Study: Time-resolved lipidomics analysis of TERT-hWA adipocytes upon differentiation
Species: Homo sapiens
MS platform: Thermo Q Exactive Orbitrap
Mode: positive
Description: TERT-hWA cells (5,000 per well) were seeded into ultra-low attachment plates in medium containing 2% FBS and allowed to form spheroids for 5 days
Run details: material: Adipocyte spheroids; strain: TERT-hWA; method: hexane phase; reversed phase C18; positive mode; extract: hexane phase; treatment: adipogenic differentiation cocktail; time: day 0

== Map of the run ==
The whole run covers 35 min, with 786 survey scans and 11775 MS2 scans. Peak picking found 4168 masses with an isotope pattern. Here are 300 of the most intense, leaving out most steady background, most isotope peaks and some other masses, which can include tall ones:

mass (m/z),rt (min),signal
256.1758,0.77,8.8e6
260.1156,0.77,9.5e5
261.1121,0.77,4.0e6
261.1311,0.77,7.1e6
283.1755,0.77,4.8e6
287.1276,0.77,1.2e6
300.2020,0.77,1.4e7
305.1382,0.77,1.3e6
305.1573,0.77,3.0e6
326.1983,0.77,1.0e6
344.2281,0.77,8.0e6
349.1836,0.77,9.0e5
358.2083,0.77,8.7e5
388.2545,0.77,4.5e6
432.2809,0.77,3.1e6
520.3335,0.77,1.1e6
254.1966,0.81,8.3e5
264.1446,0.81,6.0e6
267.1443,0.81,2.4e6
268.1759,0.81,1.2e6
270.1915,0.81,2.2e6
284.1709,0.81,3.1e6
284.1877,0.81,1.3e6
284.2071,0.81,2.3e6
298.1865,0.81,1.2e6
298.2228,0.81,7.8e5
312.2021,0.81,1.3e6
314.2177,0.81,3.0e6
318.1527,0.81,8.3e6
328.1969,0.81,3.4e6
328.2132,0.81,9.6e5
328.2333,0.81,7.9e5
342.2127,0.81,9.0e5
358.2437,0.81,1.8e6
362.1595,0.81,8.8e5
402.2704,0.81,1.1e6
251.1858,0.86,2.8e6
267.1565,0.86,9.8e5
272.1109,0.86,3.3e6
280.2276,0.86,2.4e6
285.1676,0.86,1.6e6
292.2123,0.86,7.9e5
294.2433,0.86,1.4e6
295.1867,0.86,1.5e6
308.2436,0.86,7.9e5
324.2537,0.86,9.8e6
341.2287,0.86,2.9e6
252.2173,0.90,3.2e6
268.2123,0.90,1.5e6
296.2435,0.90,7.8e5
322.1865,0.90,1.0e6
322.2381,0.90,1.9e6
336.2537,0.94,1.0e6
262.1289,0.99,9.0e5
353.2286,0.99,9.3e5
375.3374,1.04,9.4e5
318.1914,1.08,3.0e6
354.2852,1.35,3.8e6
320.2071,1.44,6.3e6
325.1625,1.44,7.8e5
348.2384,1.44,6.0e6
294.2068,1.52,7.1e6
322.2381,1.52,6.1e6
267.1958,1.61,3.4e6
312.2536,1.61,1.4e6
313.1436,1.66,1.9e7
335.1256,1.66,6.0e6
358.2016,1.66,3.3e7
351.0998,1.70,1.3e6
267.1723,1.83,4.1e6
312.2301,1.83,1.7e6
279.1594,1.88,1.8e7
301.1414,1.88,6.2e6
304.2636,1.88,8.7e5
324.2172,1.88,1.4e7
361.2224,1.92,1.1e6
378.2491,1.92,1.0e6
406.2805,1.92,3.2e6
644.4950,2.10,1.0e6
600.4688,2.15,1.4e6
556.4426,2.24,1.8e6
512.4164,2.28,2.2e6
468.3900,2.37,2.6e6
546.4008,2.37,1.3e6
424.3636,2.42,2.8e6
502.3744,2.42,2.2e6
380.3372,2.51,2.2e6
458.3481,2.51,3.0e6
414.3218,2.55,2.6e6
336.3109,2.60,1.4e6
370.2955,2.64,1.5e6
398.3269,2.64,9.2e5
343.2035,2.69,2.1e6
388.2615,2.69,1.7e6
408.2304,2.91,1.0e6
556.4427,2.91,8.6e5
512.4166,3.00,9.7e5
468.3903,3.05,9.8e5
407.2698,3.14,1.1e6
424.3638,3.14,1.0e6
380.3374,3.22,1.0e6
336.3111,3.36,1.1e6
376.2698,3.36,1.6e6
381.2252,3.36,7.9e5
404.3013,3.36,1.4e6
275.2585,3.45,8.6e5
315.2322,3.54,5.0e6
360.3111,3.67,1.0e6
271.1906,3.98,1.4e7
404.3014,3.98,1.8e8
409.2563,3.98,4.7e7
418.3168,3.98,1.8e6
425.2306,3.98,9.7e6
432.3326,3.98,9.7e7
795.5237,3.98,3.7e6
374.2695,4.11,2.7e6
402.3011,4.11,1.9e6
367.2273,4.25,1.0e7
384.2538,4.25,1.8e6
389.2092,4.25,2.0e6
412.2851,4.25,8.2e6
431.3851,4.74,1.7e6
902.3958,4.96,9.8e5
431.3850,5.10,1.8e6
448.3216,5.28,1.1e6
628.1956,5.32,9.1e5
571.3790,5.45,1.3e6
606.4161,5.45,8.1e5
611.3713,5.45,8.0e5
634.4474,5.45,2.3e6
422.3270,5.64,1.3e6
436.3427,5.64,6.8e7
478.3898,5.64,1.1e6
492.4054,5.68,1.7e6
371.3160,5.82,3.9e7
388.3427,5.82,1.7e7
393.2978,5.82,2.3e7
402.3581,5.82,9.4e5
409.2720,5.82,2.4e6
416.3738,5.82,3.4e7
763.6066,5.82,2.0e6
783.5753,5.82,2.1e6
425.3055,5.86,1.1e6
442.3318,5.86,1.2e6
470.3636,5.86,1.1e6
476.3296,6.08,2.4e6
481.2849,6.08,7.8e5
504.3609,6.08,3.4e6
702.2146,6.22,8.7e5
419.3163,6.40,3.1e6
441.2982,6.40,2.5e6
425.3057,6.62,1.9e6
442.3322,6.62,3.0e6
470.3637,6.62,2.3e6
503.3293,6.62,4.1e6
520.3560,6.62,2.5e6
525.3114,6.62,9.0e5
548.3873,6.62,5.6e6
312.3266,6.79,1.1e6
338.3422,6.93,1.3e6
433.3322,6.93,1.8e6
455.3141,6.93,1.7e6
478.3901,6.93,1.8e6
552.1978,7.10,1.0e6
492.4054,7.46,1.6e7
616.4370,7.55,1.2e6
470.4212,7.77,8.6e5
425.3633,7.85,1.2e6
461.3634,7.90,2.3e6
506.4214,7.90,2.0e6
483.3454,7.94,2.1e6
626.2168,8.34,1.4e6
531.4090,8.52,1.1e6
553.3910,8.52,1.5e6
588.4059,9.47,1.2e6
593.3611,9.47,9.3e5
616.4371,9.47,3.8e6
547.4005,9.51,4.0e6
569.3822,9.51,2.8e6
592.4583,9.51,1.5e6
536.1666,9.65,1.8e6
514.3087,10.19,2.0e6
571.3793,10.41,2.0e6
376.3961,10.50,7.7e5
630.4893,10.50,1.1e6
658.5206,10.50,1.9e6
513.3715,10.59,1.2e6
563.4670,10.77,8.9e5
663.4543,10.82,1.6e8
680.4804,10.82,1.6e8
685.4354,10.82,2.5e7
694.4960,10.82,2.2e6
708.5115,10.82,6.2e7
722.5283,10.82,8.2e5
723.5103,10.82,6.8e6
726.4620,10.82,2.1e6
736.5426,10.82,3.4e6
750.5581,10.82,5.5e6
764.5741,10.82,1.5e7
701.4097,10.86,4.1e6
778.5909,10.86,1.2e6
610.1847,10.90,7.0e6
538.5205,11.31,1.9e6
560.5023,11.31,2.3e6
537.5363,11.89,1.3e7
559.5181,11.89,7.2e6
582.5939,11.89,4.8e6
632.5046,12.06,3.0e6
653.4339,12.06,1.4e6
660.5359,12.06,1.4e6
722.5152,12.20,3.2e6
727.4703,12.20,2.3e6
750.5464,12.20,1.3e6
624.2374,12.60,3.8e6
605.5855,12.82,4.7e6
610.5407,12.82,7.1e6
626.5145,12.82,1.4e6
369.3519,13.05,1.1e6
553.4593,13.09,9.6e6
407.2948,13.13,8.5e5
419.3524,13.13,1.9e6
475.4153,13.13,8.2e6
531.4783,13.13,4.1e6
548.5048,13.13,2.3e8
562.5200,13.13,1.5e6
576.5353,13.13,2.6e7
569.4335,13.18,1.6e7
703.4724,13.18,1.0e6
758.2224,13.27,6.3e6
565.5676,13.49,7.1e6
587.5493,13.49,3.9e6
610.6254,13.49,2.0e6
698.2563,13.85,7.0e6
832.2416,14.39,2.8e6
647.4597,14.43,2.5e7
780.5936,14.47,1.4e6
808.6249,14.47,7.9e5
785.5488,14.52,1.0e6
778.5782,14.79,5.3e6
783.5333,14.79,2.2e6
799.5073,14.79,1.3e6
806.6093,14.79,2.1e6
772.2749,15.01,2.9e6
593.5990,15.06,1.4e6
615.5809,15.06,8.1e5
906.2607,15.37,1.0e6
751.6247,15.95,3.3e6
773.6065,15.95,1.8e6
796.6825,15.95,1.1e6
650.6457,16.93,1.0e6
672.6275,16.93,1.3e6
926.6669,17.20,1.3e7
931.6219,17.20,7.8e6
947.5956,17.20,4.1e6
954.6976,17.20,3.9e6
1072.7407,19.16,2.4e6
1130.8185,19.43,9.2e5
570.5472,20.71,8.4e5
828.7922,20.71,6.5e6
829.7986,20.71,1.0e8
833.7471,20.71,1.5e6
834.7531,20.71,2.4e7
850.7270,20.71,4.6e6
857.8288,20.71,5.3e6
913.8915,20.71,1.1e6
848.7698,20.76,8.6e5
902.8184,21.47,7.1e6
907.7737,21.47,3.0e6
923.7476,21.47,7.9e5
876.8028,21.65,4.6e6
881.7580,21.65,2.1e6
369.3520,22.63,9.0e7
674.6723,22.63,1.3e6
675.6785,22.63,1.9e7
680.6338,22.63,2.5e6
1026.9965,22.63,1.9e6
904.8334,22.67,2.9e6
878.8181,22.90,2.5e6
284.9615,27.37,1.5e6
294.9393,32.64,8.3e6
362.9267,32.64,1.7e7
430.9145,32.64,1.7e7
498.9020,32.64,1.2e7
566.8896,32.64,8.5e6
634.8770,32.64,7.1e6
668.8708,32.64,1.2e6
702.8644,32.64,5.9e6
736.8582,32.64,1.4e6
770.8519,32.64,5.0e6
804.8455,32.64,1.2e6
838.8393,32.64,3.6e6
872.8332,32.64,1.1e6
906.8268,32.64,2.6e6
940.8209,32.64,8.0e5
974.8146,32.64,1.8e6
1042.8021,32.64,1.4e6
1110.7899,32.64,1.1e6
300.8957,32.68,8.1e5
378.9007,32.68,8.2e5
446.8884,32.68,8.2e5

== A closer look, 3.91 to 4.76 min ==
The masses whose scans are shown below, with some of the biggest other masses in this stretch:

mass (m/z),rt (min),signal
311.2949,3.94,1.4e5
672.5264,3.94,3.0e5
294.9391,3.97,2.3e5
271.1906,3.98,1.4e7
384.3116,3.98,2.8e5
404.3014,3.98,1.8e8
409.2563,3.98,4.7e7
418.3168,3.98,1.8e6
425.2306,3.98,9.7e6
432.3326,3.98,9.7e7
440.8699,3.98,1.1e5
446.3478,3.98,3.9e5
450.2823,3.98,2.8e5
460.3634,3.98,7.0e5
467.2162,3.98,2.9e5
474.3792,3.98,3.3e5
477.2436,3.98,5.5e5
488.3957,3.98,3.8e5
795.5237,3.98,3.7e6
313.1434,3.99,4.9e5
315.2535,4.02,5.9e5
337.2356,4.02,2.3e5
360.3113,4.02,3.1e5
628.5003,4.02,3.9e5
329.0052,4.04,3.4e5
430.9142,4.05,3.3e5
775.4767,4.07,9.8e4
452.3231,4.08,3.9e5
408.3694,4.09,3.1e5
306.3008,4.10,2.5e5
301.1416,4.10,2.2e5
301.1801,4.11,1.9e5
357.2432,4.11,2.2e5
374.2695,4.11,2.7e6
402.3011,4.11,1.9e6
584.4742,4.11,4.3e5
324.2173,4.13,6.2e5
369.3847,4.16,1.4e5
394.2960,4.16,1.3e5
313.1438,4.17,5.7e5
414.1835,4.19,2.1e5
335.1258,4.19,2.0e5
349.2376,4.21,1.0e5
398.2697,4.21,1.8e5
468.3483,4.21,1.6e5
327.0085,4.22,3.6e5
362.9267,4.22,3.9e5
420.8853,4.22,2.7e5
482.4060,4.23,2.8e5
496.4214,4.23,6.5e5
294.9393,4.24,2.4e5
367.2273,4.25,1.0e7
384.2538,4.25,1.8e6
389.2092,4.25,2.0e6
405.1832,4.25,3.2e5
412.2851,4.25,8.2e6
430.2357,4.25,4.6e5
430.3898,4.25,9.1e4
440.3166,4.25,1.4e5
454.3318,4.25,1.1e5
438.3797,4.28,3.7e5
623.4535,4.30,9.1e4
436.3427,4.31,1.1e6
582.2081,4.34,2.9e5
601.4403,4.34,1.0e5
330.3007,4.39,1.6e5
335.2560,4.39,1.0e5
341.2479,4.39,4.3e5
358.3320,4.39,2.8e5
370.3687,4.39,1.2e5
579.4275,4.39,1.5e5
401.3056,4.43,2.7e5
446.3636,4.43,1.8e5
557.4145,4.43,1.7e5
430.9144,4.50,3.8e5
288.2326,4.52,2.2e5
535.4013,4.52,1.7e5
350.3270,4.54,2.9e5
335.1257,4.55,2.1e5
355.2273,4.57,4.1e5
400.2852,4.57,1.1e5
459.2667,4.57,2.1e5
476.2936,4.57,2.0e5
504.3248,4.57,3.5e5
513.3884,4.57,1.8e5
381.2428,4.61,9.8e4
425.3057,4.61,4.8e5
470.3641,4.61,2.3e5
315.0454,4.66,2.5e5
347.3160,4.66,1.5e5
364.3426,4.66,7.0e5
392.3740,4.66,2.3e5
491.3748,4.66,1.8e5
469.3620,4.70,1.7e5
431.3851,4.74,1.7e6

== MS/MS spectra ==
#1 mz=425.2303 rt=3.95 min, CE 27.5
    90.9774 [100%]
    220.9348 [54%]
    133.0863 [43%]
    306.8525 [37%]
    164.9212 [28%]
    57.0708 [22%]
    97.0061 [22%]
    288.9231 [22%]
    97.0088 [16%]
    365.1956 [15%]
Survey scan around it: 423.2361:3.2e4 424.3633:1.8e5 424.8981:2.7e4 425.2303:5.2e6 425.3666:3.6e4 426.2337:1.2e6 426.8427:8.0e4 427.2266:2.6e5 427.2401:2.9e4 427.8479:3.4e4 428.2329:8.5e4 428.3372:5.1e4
The ion is C21H38KO6+. Another ion of the same compound would help confirm this. Some main peaks are unassigned, so the spectrum may be mixed.

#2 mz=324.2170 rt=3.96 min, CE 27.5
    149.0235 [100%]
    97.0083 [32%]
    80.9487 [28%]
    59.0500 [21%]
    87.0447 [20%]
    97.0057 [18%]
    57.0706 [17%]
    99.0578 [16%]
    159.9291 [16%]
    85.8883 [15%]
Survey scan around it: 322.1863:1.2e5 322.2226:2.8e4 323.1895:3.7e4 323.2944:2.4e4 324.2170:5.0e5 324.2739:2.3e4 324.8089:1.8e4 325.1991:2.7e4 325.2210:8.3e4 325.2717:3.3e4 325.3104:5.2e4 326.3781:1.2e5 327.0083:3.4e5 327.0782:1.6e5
Ion C18H30NO4+, likely [M+NH4]+ of C18H26O4; structure open. This scan alone may not settle the call.
Annotated peaks:
- 149.0235 C8H5O3+
- 87.0447 C4H7O2+
- 59.0500 C3H7O+
- 57.0706 C4H9+

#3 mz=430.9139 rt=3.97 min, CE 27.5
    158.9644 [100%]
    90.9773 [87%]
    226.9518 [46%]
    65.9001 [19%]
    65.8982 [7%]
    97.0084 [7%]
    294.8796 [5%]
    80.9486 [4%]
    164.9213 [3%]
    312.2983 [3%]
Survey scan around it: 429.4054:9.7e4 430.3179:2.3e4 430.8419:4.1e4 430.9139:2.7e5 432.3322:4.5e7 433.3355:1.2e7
Likely salt cluster ion.

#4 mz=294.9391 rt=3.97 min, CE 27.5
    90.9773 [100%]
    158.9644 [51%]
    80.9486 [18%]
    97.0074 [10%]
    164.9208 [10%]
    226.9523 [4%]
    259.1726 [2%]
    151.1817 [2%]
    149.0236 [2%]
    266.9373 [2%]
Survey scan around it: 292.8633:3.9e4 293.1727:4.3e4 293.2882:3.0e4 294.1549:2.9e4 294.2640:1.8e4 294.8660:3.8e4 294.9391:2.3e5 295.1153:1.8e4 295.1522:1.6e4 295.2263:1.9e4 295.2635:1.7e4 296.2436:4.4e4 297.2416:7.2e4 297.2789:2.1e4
Likely salt cluster ion.

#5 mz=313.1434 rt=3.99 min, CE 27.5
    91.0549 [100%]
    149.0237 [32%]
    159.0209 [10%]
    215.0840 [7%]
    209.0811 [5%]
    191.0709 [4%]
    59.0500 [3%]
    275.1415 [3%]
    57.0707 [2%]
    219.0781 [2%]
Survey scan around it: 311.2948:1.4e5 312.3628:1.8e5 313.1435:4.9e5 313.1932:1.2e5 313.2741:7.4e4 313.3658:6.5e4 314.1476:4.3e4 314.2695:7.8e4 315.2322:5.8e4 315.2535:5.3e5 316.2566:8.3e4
[M+H]+ of C19H20O4; probably Benzyl butyl phthalate, CCCCOC(=O)c1ccccc1C(=O)OCc1ccccc1 or a near isomer.
Annotated peaks:
- 209.0811 C11H13O4+
- 191.0709 C11H11O3+
- 149.0237 C8H5O3+
- 91.0549 C7H7+

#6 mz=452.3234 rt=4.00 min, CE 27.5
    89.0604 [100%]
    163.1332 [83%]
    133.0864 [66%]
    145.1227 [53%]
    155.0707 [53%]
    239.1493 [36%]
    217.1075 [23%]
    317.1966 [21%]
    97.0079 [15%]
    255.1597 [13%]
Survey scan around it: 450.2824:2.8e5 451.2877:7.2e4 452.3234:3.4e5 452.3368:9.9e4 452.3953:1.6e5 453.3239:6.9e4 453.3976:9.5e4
Likely Bis[2-(2-butoxyethoxy)ethyl] hexandioate, CCCCOCCOCCOC(=O)CCCCC(=O)OCCOCCOCCCC (C22H42O8, [M+NH4]+).
Annotated peaks:
- 239.1493 C10H23O6+
- 217.1075 C10H17O5+
- 163.1332 C8H19O3+ (*OCCOCCOCCCC)
- 155.0707 C8H11O3+
- 145.1227 C8H17O2+ (*CCOCCOCCCC)
- 133.0864 C6H13O3+
- 89.0604 C4H9O2+
Ranked candidates for C22H42O8 [M+NH4]+:
- 0.71 Bis[2-(2-butoxyethoxy)ethyl] hexandioate, CCCCOCCOCCOC(=O)CCCCC(=O)OCCOCCOCCCC
- 0.29 not listed

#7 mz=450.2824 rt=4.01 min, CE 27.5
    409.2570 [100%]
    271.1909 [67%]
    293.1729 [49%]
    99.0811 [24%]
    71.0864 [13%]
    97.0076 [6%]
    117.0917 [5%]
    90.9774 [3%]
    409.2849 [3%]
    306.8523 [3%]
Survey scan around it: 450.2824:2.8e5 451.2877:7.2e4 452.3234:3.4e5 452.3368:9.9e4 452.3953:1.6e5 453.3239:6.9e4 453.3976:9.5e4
The ion is C23H41NNaO6+. Another ion of the same compound would help confirm this.
Annotated peaks:
- 409.2570 C21H38NaO6+ (loss of C2H3N)
- 293.1729 C15H26NaO4+
- 271.1909 C15H27O4+
- 117.0917 C6H13O2+
- 99.0811 C6H11O+
- 71.0864 C5H11+

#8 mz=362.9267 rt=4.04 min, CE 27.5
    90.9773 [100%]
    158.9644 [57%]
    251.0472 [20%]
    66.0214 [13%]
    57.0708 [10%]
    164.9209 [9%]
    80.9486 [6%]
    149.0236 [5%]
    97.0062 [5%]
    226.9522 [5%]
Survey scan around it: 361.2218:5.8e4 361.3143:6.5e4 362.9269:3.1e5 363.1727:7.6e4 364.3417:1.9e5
Likely salt cluster ion.

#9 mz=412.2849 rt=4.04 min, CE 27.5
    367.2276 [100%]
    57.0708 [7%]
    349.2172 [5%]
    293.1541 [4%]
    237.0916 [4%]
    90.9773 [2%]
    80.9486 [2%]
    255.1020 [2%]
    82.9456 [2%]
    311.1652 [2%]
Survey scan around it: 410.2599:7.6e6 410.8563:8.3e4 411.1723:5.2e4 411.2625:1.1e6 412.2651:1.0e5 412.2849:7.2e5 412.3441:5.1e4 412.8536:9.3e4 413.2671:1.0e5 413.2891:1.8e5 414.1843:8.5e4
Neutral losses: C2H7N to 367.2276. Candidate ion formulas, none certain: C26H38NO3+, score 0.74. If right, neutral C26H37NO3, [M+H]+. If C26H38NO3+: assigned ions: 367.2276 C24H31O3+, 349.2172 C24H29O2+, 57.0708 C4H9+.

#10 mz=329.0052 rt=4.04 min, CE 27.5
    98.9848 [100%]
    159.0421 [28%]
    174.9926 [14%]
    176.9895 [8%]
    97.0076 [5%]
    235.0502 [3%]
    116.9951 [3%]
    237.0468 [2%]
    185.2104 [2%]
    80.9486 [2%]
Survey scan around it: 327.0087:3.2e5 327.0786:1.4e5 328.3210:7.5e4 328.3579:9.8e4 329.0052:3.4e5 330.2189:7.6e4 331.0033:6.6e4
Tentative composition C9H19Cl3O4P+. The selected precursor is its M+2 isotope peak.

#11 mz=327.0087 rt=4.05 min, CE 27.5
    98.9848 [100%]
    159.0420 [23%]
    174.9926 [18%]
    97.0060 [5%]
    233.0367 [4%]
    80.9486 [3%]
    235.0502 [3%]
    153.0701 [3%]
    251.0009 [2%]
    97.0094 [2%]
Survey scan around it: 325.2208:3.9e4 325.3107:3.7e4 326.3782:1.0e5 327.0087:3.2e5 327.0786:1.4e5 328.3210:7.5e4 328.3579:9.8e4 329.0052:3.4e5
Tentative composition C9H19Cl3O4P+.

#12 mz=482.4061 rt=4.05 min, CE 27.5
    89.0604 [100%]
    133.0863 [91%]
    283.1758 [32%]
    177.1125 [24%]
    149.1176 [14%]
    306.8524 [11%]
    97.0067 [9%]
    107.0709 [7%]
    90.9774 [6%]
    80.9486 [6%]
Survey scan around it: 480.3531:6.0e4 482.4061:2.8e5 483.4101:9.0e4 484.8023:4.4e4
Ion C25H56NO7+, likely [M+NH4]+ of C25H52O7; structure open.
Annotated peaks:
- 283.1758 C12H27O7+
- 149.1176 C7H17O3+
- 107.0709 C4H11O3+
Ranked candidates for C25H52O7 [M+NH4]+:
- 0.27 CCCCCCCCCCCCCOCCOCCOCCOCCOCCOCCO
- 0.08 CCCCCCCCCCCC(C)OCCOCCOCCOCCOCCOCCO (in silico)
- 0.65 not listed

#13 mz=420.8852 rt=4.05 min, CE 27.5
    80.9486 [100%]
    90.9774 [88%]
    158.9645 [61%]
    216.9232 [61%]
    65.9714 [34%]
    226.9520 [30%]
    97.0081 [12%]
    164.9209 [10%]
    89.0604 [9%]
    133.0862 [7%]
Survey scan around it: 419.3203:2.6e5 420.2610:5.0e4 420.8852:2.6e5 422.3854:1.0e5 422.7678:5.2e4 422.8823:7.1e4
Likely inorganic or metal-containing ion.

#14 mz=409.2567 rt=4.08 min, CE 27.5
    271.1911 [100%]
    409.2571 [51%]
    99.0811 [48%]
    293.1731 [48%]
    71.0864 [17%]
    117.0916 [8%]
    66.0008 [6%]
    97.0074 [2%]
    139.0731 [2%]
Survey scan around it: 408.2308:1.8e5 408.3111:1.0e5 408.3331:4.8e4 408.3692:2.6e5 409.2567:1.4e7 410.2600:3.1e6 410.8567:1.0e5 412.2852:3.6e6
Elutes with scan 1, and the two masses fit one molecule, C21H38O6, as [M+K]+ there and [M+Na]+ here. Likely Tricaproin (C6:0), CCCCCC(=O)OCC(COC(=O)CCCCC)OC(=O)CCCCC (C21H38O6, [M+Na]+). Likely class: Glycerolipids.
Annotated peaks:
- 409.2571 precursor
- 293.1731 C15H26NaO4+
- 271.1911 C15H27O4+
- 117.0916 C6H13O2+ (*OC(=O)CCCCC)
- 99.0811 C6H11O+ (*C(=O)CCCCC)
- 71.0864 C5H11+ (*CCCCC)
Ranked candidates for C21H38O6 [M+Na]+:
- 0.71 Tricaproin (C6:0), CCCCCC(=O)OCC(COC(=O)CCCCC)OC(=O)CCCCC
- 0.04 2,3-bis(2-methylpentanoyloxy)propyl 2-methylpentanoate, CCCC(C)C(=O)OCC(COC(=O)C(C)CCC)OC(=O)C(C)CCC
- 0.04 2,3-bis(2-ethylbutanoyloxy)propyl 2-ethylbutanoate, CCC(CC)C(=O)OCC(COC(=O)C(CC)CC)OC(=O)C(CC)CC
- 0.21 not listed

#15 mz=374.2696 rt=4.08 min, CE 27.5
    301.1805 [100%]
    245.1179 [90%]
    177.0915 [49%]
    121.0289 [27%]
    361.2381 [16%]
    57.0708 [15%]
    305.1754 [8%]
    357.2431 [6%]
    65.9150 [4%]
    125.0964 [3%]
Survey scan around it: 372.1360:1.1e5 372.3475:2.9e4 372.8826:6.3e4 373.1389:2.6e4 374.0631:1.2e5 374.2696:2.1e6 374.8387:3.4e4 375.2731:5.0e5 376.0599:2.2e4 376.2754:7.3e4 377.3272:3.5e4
The ion is C23H36NO3+.
Annotated peaks:
- 357.2431 C23H33O3+ (loss of NH3)
- 301.1805 C19H25O3+ (loss of C4H11N)
- 245.1179 C15H17O3+
- 177.0915 C11H13O2+
- 121.0289 C7H5O2+
- 57.0708 C4H9+

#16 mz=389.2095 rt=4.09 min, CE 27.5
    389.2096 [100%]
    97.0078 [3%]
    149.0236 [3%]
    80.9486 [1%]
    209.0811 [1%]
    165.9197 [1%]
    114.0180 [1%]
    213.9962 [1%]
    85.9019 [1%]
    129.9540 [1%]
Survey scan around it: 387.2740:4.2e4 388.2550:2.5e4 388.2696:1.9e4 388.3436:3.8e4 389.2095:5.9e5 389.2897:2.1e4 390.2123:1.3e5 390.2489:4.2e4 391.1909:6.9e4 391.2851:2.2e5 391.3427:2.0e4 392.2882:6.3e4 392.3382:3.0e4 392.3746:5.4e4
The ion is C24H30NaO3+. Another ion of the same compound would help confirm this.

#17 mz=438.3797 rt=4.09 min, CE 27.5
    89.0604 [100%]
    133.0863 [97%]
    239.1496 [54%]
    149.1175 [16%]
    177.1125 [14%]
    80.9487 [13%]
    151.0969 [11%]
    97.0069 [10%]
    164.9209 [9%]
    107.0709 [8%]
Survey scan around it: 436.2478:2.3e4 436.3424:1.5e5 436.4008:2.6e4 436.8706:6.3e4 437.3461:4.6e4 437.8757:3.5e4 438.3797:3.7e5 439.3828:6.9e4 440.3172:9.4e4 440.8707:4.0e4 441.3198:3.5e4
Ion C23H52NO6+, likely [M+NH4]+ of C23H48O6; structure open.
Annotated peaks:
- 239.1496 C10H23O6+
- 151.0969 C6H15O4+
- 149.1175 C7H17O3+
- 107.0709 C4H11O3+
Ranked candidates for C23H48O6 [M+NH4]+:
- 0.13 2-[2-[2-[2-(2-tridecoxyethoxy)ethoxy]ethoxy]ethoxy]ethanol, CCCCCCCCCCCCCOCCOCCOCCOCCOCCO
- 0.08 CCCCCCCCCCCC(C)OCCOCCOCCOCCOCCO (in silico)
- 0.03 CCCCCCCC(CCCCC)OCCOCCOCCOCCOCCO
- 0.76 not listed

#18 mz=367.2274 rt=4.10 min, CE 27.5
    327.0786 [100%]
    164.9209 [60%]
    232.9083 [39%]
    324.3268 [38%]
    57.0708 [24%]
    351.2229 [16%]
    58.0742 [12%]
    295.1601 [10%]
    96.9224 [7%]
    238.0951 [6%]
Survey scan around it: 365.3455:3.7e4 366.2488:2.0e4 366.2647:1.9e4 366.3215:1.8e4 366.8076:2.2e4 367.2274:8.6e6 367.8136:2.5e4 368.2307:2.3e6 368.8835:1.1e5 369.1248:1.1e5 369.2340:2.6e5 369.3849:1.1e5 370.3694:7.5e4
Elutes with scan 16, and together they fit one molecule, C24H30O3, as [M+Na]+ there and [M+H]+ here. So this ion is probably C24H31O3+.

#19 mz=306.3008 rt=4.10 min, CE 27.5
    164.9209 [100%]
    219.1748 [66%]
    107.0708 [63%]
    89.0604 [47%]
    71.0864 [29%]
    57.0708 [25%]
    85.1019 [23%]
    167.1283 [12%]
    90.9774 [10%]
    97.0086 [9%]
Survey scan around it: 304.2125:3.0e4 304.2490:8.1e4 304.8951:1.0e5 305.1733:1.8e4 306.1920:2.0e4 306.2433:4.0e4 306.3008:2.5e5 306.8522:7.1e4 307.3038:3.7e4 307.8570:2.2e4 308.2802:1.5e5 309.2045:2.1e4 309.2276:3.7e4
Ion C17H40NO3+, likely [M+NH4]+ of C17H36O3; structure open. Some main peaks are unassigned, so the spectrum may be mixed.

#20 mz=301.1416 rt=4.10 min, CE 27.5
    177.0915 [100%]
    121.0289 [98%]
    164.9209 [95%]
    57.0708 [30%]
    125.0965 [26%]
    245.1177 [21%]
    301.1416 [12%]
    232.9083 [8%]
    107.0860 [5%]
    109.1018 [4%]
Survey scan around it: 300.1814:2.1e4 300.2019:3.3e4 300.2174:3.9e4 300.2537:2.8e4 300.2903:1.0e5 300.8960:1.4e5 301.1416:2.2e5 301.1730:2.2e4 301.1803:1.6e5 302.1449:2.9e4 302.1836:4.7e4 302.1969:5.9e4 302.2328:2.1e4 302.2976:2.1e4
Ion C16H22NaO4+, likely [M+Na]+ of C16H22O4; structure open. Another ion of the same compound would help confirm this.
Annotated peaks:
- 301.1416 precursor
- 245.1177 C15H17O3+
- 177.0915 C11H13O2+
- 125.0965 C8H13O+
- 121.0289 C7H5O2+
- 109.1018 C8H13+
- 107.0860 C8H11+
- 57.0708 C4H9+

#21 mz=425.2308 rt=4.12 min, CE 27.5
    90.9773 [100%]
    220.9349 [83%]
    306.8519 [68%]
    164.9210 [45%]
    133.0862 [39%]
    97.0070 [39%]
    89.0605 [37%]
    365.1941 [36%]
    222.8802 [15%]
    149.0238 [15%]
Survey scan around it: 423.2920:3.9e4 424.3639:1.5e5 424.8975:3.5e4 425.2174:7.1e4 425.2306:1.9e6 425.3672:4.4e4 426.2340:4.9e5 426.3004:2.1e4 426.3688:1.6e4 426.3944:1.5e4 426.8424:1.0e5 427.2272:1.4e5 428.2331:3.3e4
Appears at about the same time as scan 14, and together they fit one molecule, C21H38O6, as [M+Na]+ there and [M+K]+ here. The ion is then C21H38KO6+.

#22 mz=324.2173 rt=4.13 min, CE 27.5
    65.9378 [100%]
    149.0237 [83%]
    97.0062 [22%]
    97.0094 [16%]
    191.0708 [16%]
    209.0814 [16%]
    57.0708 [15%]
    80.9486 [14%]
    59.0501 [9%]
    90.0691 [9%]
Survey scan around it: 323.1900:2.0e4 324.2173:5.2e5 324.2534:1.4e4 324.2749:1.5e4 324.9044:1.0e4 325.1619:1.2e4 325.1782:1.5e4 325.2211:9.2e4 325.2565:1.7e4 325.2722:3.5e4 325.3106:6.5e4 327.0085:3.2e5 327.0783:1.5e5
The ion is C18H30NO4+. This scan alone may not settle the call. Some main peaks are unassigned, so the spectrum may be mixed.

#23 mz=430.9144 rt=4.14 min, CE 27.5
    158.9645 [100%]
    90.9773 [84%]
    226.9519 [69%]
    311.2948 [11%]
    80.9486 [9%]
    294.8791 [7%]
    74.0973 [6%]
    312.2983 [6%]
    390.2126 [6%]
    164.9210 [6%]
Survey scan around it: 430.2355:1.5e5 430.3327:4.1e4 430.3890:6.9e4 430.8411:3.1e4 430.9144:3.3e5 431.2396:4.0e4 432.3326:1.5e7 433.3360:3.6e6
Likely salt cluster ion.

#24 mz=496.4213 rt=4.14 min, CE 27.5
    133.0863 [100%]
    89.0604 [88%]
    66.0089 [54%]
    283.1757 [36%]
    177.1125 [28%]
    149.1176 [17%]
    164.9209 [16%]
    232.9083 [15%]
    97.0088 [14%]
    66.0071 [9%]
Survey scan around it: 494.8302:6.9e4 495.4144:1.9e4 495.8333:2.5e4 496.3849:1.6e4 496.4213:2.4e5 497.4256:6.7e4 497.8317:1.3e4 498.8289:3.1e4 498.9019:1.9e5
Ion C26H58NO7+, likely [M+NH4]+ of C26H54O7; structure open.
Annotated peaks:
- 283.1757 C12H27O7+
- 149.1176 C7H17O3+

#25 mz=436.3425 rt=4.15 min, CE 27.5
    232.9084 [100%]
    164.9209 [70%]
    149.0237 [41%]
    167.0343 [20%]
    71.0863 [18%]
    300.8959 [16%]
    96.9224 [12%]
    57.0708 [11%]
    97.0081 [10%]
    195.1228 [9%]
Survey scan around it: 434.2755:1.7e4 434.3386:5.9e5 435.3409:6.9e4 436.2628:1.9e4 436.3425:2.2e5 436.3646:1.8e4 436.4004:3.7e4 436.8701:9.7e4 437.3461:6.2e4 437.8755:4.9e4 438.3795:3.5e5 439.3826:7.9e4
Tentative composition C26H46NO4+. Some main peaks are unassigned, so the spectrum may be mixed.

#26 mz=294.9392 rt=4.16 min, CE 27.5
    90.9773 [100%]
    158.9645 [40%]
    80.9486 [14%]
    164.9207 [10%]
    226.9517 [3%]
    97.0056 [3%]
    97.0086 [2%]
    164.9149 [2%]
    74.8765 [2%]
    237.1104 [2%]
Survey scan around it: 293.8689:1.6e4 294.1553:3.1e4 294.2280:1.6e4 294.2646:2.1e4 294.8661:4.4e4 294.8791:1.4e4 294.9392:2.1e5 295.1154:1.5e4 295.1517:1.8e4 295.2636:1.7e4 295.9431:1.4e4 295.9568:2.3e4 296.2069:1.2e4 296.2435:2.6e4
Likely salt cluster ion.

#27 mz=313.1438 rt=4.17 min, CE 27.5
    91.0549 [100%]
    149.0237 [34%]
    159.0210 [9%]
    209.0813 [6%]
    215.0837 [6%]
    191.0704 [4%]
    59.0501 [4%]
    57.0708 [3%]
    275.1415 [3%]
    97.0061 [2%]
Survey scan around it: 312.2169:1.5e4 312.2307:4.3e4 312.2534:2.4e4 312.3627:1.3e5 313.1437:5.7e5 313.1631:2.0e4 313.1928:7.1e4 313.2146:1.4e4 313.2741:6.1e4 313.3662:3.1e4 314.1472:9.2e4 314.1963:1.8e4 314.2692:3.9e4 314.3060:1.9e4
[M+H]+ of C19H20O4; probably Benzyl butyl phthalate, CCCCOC(=O)c1ccccc1C(=O)OCc1ccccc1 or a near isomer.
Annotated peaks:
- 209.0813 C11H13O4+
- 191.0704 C11H11O3+
- 149.0237 C8H5O3+
- 91.0549 C7H7+
- 59.0501 C3H7O+

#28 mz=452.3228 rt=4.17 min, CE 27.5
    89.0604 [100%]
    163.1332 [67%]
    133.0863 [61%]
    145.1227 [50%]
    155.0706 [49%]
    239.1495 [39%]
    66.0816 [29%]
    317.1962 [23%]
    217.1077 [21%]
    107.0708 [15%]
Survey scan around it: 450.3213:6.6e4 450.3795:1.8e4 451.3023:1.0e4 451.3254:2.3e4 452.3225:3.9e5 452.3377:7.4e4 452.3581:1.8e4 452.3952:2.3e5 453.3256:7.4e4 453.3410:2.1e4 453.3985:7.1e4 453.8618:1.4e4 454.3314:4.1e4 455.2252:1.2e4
Likely Bis[2-(2-butoxyethoxy)ethyl] hexandioate, CCCCOCCOCCOC(=O)CCCCC(=O)OCCOCCOCCCC (C22H42O8, [M+NH4]+).
Annotated peaks:
- 239.1495 C10H23O6+
- 217.1077 C10H17O5+
- 163.1332 C8H19O3+ (*OCCOCCOCCCC)
- 155.0706 C8H11O3+
- 145.1227 C8H17O2+ (*CCOCCOCCCC)
- 133.0863 C6H13O3+
- 107.0708 C4H11O3+
- 89.0604 C4H9O2+
Ranked candidates for C22H42O8 [M+NH4]+:
- 0.71 Bis[2-(2-butoxyethoxy)ethyl] hexandioate, CCCCOCCOCCOC(=O)CCCCC(=O)OCCOCCOCCCC
- 0.29 not listed

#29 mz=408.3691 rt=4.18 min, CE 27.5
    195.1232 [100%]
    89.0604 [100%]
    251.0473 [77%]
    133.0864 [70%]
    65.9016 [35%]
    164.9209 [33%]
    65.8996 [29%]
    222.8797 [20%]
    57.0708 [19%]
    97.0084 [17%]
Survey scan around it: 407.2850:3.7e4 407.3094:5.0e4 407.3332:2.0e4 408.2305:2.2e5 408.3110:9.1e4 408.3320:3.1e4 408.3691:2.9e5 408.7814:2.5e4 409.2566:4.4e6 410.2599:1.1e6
Tentative composition C22H50NO5+. The spectrum may be mixed.
Annotated peaks:
- 195.1232 C8H19O5+
- 57.0708 C4H9+
Ranked candidates for C22H46O5 [M+NH4]+:
- 0.39 2-[2-[2-(2-tetradecoxyethoxy)ethoxy]ethoxy]ethanol, CCCCCCCCCCCCCCOCCOCCOCCOCCO
- 0.03 CCCCCCCCCCCCC(C)OCCOCCOCCOCCO (in silico)
- 0.58 not listed

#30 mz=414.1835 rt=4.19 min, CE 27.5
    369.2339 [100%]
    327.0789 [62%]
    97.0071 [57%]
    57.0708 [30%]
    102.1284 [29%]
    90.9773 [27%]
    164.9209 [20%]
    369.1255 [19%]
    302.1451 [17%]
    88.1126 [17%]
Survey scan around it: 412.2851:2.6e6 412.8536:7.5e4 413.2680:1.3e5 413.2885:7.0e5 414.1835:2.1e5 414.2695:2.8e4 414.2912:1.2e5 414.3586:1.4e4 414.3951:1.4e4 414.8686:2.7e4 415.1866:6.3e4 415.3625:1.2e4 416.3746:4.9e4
Neutral losses: C2H7N to 369.1255. By mass alone: 102.1284 C6H16N+, 88.1126 C5H14N+.

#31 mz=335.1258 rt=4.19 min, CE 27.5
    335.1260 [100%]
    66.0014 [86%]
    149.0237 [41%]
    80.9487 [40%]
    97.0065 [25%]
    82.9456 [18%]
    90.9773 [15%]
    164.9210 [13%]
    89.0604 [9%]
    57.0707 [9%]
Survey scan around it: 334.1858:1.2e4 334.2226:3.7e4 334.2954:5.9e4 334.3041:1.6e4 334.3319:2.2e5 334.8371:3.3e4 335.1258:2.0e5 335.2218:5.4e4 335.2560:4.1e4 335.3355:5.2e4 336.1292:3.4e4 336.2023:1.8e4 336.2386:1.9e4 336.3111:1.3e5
The ion is C19H20NaO4+. Another ion of the same compound would help confirm this. Some main peaks are unassigned, so the spectrum may be mixed. The spectrum may be mixed.

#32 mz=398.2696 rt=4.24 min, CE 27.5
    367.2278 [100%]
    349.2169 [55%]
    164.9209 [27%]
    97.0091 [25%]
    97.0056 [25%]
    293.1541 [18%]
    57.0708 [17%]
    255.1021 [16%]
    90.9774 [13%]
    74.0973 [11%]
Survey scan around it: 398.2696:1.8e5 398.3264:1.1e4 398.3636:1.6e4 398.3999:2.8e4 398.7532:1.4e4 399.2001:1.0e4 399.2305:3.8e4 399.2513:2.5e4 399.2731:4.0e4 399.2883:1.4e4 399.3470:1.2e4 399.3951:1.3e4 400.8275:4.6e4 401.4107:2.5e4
Tentative composition C25H36NO3+.
Annotated peaks:
- 367.2278 C24H31O3+ (loss of CH5N)
- 349.2169 C24H29O2+
- 255.1021 C16H15O3+
- 74.0973 C4H12N+
- 57.0708 C4H9+

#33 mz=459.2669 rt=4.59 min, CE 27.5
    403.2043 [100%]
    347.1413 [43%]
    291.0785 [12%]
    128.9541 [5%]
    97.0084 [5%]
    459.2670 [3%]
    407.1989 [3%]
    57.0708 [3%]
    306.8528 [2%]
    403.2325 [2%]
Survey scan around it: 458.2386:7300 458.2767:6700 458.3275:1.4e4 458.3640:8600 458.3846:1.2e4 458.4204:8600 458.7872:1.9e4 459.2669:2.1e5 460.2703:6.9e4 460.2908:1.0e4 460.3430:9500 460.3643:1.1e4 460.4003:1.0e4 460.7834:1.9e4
Tentative composition C27H40O4P+.
Annotated peaks:
- 459.2670 precursor
- 403.2043 C23H32O4P+ (loss of C4H8)
- 347.1413 C19H24O4P+
- 291.0785 C15H16O4P+

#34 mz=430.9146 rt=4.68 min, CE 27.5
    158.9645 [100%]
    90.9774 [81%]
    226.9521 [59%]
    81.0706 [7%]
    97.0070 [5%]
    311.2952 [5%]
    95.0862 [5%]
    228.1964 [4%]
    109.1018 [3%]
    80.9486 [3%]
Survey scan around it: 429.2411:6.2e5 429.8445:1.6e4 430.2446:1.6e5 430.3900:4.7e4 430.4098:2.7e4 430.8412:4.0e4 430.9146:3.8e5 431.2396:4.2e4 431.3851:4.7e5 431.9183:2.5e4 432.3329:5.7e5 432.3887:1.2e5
Likely salt cluster ion. The spectrum may be mixed.

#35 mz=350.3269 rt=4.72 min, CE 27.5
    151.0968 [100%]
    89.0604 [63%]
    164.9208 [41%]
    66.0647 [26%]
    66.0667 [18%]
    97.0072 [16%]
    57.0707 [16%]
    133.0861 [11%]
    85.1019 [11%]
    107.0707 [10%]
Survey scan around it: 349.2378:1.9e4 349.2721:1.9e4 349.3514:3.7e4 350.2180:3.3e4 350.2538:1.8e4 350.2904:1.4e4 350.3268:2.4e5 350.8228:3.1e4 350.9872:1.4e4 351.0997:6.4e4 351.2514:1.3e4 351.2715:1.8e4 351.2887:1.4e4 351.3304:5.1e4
Ion C19H44NO4+, likely [M+NH4]+ of C19H40O4; structure open.
Annotated peaks:
- 151.0968 C6H15O4+
- 107.0707 C4H11O3+
- 85.1019 C6H13+
- 57.0707 C4H9+
Ranked candidates for C19H40O4 [M+NH4]+:
- 0.50 2-[2-(2-tridecoxyethoxy)ethoxy]ethanol, CCCCCCCCCCCCCOCCOCCOCCO
- 0.07 2-[2-(2-tridecan-2-yloxyethoxy)ethoxy]ethanol, CCCCCCCCCCCC(C)OCCOCCOCCO
- 0.03 2-[2-[2-(11-methyldodecoxy)ethoxy]ethoxy]ethanol, CC(C)CCCCCCCCCCOCCOCCOCCO
- 0.40 not listed

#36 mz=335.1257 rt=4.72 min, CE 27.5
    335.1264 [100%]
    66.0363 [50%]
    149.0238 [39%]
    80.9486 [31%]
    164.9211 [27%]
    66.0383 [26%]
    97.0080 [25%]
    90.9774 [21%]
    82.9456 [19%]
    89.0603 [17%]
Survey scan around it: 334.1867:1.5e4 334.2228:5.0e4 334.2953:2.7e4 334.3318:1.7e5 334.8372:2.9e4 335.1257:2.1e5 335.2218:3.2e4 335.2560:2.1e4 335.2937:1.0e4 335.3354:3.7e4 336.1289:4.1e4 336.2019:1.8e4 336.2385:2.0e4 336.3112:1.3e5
The ion is C19H20NaO4+. Another ion of the same compound would help confirm this. Some main peaks are unassigned, so the spectrum may be mixed.

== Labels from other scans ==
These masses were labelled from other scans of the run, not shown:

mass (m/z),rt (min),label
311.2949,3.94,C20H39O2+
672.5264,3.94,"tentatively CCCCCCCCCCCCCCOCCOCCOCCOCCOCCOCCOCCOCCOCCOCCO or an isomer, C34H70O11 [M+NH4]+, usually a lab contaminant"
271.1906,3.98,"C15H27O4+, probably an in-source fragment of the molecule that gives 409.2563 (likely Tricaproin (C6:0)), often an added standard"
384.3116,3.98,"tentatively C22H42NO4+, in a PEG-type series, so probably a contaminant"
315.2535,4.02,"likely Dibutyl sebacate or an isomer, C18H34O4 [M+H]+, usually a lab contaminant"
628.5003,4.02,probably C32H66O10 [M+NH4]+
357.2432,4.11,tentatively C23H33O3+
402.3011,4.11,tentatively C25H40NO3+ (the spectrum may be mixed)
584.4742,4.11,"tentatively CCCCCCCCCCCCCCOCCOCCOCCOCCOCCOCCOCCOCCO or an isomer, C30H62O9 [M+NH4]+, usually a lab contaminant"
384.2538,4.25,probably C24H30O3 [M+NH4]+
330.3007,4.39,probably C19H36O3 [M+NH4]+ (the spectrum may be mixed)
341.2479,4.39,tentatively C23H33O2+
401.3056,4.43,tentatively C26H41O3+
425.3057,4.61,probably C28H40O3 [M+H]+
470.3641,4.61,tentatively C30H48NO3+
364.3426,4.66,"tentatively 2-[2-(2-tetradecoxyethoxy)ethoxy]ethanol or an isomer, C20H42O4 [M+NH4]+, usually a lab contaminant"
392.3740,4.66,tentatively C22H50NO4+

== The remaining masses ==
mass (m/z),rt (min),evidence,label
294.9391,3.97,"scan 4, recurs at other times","probably a salt cluster ion (perhaps background, or a peak's tail)"
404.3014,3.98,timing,"probably [M+NH4]+ of the molecule that gives 409.2563 (likely Tricaproin (C6:0)), often an added standard"
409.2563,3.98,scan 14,"likely Tricaproin (C6:0), C21H38O6 [M+Na]+, often an added standard"
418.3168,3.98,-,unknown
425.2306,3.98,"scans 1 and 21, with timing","probably [M+K]+ of the molecule that gives 409.2563 (likely Tricaproin (C6:0)), often an added standard"
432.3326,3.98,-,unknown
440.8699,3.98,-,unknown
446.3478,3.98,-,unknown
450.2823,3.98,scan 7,probably C23H41NNaO6+
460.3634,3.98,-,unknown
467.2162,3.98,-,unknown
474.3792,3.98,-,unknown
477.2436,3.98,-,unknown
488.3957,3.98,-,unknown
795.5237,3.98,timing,"probably [2M+Na]+ of the molecule that gives 409.2563 (likely Tricaproin (C6:0)), often an added standard"
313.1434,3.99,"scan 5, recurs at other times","likely Benzyl butyl phthalate or an isomer, C19H20O4 [M+H]+, usually a lab contaminant (perhaps background, or a peak's tail)"
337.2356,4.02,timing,"probably [M+Na]+ of the molecule that gives 315.2535 (likely Dibutyl sebacate or an isomer), usually a lab contaminant"
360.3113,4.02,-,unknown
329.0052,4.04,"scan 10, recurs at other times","perhaps an isotope peak of C9H19Cl3O4P+ (perhaps background, or a peak's tail)"
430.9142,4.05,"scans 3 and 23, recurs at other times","probably a salt cluster ion (perhaps background, or a peak's tail)"
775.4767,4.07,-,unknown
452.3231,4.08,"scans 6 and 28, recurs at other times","likely Bis[2-(2-butoxyethoxy)ethyl] hexandioate, C22H42O8 [M+NH4]+, usually a lab contaminant (perhaps background, or a peak's tail)"
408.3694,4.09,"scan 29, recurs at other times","tentatively C22H50NO5+ (the spectrum may be mixed) (perhaps background, or a peak's tail)"
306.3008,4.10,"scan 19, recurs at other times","probably C17H36O3 [M+NH4]+ (the spectrum may be mixed) (perhaps background, or a peak's tail)"
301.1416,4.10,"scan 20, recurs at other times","probably C16H22O4 [M+Na]+ (perhaps background, or a peak's tail)"
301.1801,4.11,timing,probably an in-source fragment of the molecule that gives 374.2695 (C23H36NO3+)
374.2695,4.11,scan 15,C23H36NO3+
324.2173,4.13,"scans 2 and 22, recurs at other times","probably C18H26O4 [M+NH4]+ (perhaps background, or a peak's tail)"
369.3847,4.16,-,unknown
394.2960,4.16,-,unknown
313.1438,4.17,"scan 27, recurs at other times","likely Benzyl butyl phthalate or an isomer, C19H20O4 [M+H]+, usually a lab contaminant (perhaps background, or a peak's tail)"
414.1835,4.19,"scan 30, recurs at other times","unknown (perhaps background, or a peak's tail)"
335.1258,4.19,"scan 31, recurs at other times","probably C19H20NaO4+ (the spectrum may be mixed) (perhaps background, or a peak's tail)"
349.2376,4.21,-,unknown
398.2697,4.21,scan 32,tentatively C25H36NO3+
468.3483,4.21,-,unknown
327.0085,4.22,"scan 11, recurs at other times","tentatively C9H19Cl3O4P+ (perhaps background, or a peak's tail)"
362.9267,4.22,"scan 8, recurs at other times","probably a salt cluster ion (perhaps background, or a peak's tail)"
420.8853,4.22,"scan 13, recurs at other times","probably an inorganic or metal-containing ion (perhaps background, or a peak's tail)"
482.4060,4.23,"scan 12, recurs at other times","probably C25H52O7 [M+NH4]+ (perhaps background, or a peak's tail)"
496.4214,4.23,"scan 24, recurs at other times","probably C26H54O7 [M+NH4]+ (perhaps background, or a peak's tail)"
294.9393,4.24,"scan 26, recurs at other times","probably a salt cluster ion (perhaps background, or a peak's tail)"
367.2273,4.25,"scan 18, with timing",probably [M+H]+ of the molecule that gives 384.2538 (C24H30O3)
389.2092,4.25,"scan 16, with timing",probably [M+Na]+ of the molecule that gives 384.2538 (C24H30O3)
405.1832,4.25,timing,probably [M+K]+ of the molecule that gives 384.2538 (C24H30O3)
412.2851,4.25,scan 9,unknown
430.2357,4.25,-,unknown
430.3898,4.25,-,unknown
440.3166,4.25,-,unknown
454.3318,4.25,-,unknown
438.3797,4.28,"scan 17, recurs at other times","probably C23H48O6 [M+NH4]+ (perhaps background, or a peak's tail)"
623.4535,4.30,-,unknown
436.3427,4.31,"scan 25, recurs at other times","tentatively C26H46NO4+ (the spectrum may be mixed) (perhaps background, or a peak's tail)"
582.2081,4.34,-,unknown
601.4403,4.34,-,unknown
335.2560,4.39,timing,probably [M+Na]+ of the molecule that gives 330.3007 (C19H36O3)
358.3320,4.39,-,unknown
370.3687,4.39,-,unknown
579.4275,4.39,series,"likely an ethoxylated polymer, in a series with steps of C2H4O"
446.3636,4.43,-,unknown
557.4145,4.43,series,"likely an ethoxylated polymer, in a series with steps of C2H4O"
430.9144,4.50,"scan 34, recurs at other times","probably a salt cluster ion (perhaps background, or a peak's tail)"
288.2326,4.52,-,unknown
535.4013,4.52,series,"likely an ethoxylated polymer, in a series with steps of C2H4O"
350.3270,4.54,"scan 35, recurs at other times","probably C19H40O4 [M+NH4]+ (perhaps background, or a peak's tail)"
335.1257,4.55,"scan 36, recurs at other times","probably C19H20NaO4+ (the spectrum may be mixed) (perhaps background, or a peak's tail)"
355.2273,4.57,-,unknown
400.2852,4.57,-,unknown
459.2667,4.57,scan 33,tentatively C27H40O4P+
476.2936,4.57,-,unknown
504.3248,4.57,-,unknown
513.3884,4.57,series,"likely an ethoxylated polymer, in a series with steps of C2H4O"
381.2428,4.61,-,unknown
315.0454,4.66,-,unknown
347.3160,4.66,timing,"probably [M+H]+ of the molecule that gives 364.3426 (tentatively 2-[2-(2-tetradecoxyethoxy)ethoxy]ethanol or an isomer), usually a lab contaminant"
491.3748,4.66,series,"likely an ethoxylated polymer, in a series with steps of C2H4O"
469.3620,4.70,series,"likely an ethoxylated polymer, in a series with steps of C2H4O"
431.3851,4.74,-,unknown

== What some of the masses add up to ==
- At 3.98 min, 5 masses probably come from one molecule, likely Tricaproin (C6:0) (C21H38O6), often an added standard: 409.2563 [M+Na]+, 404.3014 [M+NH4]+, 425.2306 [M+K]+, 795.5237 [2M+Na]+ and 271.1906 fragment.
- At 4.02 min, 2 masses probably come from one molecule, likely Dibutyl sebacate or an isomer (C18H34O4), usually a lab contaminant: 315.2535 [M+H]+ and 337.2356 [M+Na]+.
- At 4.25 min, 4 masses probably come from one molecule, C24H30O3: 384.2538 [M+NH4]+, 367.2273 [M+H]+, 389.2092 [M+Na]+ and 405.1832 [M+K]+.
- At 4.39 min, 2 masses probably come from one molecule, C19H36O3: 330.3007 [M+NH4]+ and 335.2560 [M+Na]+.
- At 4.66 min, 2 masses probably come from one molecule, tentatively 2-[2-(2-tetradecoxyethoxy)ethoxy]ethanol or an isomer (C20H42O4), usually a lab contaminant: 364.3426 [M+NH4]+ and 347.3160 [M+H]+.